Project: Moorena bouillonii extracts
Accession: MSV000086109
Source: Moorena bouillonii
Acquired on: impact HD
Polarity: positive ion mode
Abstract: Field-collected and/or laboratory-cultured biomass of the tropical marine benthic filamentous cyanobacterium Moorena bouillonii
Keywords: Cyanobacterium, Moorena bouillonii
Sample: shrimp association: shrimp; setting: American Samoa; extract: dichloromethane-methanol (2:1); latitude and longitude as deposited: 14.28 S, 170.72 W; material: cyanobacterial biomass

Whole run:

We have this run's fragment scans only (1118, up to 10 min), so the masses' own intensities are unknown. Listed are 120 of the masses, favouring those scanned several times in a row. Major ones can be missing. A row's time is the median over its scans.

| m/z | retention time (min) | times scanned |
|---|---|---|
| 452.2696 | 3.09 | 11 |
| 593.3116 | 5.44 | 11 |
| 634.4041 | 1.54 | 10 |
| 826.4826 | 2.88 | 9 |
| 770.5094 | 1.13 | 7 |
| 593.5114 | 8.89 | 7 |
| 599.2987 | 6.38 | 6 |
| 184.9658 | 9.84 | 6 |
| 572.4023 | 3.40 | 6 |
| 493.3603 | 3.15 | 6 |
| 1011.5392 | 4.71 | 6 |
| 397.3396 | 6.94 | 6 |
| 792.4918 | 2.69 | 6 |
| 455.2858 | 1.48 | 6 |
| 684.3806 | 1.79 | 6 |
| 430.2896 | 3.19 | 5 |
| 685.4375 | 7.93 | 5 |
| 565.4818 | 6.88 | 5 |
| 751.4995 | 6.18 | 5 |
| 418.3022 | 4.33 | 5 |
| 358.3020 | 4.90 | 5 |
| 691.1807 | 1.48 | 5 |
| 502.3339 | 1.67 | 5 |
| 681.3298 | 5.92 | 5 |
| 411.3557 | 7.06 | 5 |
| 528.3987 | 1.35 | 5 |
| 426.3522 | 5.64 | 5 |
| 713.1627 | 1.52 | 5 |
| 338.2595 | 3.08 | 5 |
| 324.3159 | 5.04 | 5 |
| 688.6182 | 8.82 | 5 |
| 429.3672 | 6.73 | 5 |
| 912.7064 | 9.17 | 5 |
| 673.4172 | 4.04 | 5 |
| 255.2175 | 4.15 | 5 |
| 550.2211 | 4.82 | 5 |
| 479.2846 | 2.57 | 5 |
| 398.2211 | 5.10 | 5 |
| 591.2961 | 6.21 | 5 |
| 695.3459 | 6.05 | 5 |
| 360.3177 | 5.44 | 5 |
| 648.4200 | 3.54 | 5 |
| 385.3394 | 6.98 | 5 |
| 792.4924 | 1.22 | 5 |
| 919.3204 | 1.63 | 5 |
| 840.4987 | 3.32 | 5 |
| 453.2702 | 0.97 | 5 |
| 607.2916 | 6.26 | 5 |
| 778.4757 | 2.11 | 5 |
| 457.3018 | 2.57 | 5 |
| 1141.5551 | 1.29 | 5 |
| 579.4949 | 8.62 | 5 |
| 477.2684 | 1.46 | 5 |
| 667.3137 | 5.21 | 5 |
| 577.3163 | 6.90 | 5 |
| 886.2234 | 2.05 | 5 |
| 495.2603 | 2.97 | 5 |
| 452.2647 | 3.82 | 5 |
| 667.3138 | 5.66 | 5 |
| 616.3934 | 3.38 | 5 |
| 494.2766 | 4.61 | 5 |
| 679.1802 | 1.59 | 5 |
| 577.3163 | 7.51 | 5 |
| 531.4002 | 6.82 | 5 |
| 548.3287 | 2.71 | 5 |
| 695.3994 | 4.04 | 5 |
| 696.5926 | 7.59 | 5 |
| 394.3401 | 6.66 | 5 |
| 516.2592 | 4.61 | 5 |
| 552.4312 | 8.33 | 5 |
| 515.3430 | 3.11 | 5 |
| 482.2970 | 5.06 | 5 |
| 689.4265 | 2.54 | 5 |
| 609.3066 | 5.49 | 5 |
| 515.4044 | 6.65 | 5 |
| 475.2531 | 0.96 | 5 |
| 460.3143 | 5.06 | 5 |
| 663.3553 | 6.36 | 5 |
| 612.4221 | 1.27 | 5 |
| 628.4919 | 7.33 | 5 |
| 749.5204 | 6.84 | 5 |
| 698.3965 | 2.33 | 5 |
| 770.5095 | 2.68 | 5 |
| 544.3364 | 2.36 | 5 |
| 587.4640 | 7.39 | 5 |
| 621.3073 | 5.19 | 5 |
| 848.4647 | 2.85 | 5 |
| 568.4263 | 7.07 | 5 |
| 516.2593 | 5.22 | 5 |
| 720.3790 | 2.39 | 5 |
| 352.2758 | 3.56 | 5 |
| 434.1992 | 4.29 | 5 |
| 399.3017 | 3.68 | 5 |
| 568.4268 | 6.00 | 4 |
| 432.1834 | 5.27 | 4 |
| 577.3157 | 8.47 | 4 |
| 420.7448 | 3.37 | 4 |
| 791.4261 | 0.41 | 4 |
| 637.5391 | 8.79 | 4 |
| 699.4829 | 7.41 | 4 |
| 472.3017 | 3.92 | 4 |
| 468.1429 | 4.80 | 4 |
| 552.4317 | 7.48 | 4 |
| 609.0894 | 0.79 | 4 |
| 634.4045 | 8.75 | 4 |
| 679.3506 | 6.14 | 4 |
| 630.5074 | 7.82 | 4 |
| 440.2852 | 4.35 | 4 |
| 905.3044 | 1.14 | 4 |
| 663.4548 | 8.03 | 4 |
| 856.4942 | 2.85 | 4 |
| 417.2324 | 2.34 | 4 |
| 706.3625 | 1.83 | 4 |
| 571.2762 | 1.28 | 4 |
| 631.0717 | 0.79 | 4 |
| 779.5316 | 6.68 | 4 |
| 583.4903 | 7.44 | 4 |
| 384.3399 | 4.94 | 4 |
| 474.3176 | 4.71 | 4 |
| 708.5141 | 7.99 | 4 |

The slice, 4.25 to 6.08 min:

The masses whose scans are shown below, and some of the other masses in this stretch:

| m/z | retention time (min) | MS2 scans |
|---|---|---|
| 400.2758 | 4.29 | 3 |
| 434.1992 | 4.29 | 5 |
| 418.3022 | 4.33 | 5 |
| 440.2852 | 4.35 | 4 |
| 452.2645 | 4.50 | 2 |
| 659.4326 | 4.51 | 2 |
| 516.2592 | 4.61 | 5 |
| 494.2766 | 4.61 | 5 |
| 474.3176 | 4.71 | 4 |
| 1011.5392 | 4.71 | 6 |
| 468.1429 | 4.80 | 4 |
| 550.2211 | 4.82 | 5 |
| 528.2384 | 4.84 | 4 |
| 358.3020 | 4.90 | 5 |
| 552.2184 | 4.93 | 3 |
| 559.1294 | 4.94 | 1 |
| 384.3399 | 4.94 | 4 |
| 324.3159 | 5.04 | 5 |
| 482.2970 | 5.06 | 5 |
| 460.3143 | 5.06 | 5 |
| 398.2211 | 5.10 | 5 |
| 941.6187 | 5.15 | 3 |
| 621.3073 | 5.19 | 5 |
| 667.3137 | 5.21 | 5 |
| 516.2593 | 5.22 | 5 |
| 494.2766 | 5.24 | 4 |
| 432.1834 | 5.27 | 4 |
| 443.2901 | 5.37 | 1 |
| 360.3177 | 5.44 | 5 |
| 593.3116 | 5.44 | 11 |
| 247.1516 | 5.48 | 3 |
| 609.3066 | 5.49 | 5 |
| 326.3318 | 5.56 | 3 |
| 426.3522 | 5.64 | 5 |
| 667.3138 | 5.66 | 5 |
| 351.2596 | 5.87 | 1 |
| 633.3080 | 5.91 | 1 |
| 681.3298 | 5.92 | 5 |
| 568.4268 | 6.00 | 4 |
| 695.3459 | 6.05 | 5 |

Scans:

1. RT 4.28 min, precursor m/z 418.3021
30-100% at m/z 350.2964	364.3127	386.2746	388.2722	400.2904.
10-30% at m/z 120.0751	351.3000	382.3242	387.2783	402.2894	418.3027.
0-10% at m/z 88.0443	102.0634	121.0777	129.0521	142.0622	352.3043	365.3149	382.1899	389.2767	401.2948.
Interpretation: Losses from the precursor: H2O to 400.2904, CH4O to 386.2746, HCl to 382.3242.

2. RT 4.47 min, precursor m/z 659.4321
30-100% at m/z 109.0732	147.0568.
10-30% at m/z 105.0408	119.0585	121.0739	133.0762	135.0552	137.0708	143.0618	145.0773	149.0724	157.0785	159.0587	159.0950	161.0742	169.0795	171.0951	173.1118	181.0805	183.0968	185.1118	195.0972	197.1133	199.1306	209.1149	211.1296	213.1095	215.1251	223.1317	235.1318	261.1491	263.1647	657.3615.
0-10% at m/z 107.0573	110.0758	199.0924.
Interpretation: By mass alone: 137.0708 C7H9N2O+, 133.0762 C8H9N2+.

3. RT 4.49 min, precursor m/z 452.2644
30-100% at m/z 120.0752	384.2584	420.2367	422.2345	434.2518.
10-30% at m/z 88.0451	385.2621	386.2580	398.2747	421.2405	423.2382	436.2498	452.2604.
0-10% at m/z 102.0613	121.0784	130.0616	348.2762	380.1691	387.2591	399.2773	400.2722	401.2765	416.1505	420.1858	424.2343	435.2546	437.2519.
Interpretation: Losses from the precursor: H2O to 434.2518, CH4O to 420.2367.

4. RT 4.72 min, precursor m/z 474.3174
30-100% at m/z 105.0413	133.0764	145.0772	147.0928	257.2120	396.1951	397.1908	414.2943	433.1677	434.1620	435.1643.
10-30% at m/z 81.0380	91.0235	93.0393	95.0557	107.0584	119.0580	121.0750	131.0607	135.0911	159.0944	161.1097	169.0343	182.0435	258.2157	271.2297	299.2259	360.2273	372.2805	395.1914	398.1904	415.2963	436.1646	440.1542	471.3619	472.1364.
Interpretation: Losses from the precursor: C2H4O2 to 414.2943. By mass alone: 135.0911 C8H11N2+, 133.0764 C8H9N2+, 131.0607 C8H7N2+.

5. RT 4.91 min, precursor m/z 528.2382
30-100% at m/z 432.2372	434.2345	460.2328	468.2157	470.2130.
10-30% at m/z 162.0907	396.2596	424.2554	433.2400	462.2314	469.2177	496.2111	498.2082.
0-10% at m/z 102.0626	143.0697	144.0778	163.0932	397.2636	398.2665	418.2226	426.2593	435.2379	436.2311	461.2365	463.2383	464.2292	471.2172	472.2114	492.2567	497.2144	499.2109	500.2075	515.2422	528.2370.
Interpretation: Losses from the precursor: CH4O to 496.2111, C2H4O2 to 468.2157.

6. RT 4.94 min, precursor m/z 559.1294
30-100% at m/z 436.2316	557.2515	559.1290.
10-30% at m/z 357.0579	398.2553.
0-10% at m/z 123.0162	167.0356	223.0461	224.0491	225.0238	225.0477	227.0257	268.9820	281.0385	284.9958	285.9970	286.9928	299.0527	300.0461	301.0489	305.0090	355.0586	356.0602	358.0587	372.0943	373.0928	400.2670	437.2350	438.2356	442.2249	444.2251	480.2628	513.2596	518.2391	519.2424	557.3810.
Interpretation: Ion formula probably C26H25ClN6NaO3S+. A better scan would help confirm this.

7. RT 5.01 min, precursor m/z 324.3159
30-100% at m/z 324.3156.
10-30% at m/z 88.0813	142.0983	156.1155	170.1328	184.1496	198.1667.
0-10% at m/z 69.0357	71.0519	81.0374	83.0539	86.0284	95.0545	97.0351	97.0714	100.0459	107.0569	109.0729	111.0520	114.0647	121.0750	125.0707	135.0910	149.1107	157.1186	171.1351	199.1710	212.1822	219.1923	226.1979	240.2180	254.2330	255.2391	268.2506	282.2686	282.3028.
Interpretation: Losses from the precursor: C3H6 to 282.2686.

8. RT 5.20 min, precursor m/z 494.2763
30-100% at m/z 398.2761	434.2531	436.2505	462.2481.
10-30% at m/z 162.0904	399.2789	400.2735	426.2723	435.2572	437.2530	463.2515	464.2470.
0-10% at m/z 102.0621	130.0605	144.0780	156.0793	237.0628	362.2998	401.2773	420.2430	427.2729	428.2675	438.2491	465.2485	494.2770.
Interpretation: Losses from the precursor: CH4O to 462.2481, C2H4O2 to 434.2531.

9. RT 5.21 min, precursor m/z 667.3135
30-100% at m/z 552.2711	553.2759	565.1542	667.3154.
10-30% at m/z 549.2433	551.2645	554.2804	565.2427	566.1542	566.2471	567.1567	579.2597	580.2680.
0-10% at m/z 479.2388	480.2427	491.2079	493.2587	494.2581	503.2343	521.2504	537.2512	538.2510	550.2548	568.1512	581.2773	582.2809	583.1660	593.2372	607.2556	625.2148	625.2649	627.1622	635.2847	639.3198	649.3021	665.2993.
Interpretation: Ion C38H43N4O7+, likely [M+H]+ of C38H42N4O7; structure open. Estimated probability 0.78.
Peak formulas, by exact mass: m/z 479.2388 C36H31O+; m/z 494.2581 C35H32N3+; m/z 550.2548 C30H36N3O7+; m/z 551.2645 C33H35N4O4+; m/z 552.2711 C30H38N3O7+; m/z 565.2427 C33H33N4O5+; m/z 579.2597 C34H35N4O5+; m/z 593.2372 C34H33N4O6+; m/z 607.2556 C35H35N4O6+; m/z 625.2649 C35H37N4O7+; m/z 635.2847 C37H39N4O6+; m/z 639.3198 C37H43N4O6+; m/z 667.3154 C38H43N4O7+ (precursor)

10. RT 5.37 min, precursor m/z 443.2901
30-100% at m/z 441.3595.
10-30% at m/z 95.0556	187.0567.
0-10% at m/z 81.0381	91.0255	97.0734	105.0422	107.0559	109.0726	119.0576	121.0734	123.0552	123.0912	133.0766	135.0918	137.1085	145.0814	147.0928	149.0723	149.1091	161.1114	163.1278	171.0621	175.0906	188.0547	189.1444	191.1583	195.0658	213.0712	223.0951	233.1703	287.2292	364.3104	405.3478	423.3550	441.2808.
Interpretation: By mass alone: 135.0918 C8H11N2+, 133.0766 C8H9N2+, 123.0912 C7H11N2+.

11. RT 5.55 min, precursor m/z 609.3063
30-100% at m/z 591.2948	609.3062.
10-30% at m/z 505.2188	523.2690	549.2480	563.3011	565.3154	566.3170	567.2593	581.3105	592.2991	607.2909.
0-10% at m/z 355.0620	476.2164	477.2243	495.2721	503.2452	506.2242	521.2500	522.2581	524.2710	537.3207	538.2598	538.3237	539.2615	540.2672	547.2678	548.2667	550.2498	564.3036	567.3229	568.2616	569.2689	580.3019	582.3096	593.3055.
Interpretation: Losses from the precursor: H2O to 591.2948, C3H6 to 567.2593, CO2 to 565.3154, CH2O2 to 563.3011.

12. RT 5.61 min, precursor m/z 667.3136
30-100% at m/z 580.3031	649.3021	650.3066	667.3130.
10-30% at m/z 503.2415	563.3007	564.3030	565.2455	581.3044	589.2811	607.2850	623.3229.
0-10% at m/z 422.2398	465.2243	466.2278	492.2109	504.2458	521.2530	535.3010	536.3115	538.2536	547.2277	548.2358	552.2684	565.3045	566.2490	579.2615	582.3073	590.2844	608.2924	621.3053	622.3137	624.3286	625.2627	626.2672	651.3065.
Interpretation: Ion formula probably C38H43N4O7+.

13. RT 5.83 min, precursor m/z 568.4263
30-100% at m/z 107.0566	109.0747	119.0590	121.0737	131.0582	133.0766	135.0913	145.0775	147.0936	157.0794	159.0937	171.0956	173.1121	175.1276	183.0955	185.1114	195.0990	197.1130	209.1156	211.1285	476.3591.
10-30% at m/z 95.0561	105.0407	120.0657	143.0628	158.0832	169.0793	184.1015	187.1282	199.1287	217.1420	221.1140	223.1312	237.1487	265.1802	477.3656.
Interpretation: By mass alone: 135.0913 C8H11N2+, 133.0766 C8H9N2+, 120.0657 C4H10NO3+.

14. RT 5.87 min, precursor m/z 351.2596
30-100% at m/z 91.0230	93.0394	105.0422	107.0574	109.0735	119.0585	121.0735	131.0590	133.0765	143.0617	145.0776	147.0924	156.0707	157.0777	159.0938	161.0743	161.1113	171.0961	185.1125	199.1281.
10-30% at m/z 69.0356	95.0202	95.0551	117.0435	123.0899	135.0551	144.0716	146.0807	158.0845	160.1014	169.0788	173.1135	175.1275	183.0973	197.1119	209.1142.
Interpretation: By mass alone: 133.0765 C8H9N2+.

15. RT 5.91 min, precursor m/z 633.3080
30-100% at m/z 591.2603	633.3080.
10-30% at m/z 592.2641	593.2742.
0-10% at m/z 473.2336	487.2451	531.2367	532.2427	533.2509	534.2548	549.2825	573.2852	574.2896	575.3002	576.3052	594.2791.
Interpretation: Ion formula probably C38H41N4O5+. Another ion of the same compound would help confirm this. Estimated probability 0.57.
Peak formulas, by exact mass: m/z 573.2852 C36H37N4O3+; m/z 575.3002 C36H39N4O3+; m/z 591.2603 C35H35N4O5+; m/z 593.2742 C35H37N4O5+; m/z 633.3080 C38H41N4O5+ (precursor)

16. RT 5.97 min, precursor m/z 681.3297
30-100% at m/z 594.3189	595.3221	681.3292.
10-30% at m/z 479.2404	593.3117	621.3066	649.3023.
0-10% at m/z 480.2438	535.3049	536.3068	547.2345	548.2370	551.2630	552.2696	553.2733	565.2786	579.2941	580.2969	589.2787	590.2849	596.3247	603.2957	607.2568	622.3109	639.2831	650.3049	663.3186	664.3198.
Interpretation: Losses from the precursor: CH4O to 649.3023, C2H4O2 to 621.3066.

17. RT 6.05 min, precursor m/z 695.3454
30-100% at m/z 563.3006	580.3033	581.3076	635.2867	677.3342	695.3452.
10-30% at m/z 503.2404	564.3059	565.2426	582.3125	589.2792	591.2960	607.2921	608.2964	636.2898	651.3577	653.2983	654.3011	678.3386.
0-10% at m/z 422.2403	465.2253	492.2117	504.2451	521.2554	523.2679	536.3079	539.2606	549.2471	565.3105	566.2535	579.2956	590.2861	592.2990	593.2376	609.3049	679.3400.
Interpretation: Losses from the precursor: H2O to 677.3342, C3H6 to 653.2983, C5H8O4 to 563.3006. Formula candidates: C40H47N4O7+, score 0.21.

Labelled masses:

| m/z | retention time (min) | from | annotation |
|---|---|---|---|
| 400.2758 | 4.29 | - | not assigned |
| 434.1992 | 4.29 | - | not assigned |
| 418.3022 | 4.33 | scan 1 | not assigned |
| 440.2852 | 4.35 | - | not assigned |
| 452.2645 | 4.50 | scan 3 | not assigned |
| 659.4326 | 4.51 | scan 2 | not assigned |
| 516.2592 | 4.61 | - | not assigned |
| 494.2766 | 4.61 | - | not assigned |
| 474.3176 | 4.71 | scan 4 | not assigned |
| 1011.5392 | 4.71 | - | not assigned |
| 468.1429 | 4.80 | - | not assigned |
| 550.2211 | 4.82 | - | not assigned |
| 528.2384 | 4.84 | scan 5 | not assigned |
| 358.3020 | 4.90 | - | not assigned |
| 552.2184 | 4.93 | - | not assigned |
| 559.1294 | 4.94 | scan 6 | tentatively C26H25ClN6NaO3S+ |
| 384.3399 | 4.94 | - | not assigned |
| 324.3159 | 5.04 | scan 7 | not assigned |
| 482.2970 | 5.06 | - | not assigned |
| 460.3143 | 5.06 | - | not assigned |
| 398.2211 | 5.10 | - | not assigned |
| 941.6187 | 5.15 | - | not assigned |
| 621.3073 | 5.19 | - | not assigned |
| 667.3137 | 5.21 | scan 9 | probably C38H42N4O7 [M+H]+ |
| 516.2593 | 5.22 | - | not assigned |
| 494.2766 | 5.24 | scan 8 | not assigned |
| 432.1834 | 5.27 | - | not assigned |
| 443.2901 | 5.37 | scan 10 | not assigned |
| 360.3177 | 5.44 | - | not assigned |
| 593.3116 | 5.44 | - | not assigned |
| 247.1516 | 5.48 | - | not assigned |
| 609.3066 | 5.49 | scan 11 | not assigned |
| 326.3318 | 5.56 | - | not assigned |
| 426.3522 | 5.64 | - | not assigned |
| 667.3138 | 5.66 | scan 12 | tentatively C38H43N4O7+ |
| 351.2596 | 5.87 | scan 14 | not assigned |
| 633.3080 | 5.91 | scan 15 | tentatively C38H41N4O5+ |
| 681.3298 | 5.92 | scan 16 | not assigned |
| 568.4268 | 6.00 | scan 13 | not assigned |
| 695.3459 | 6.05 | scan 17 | not assigned |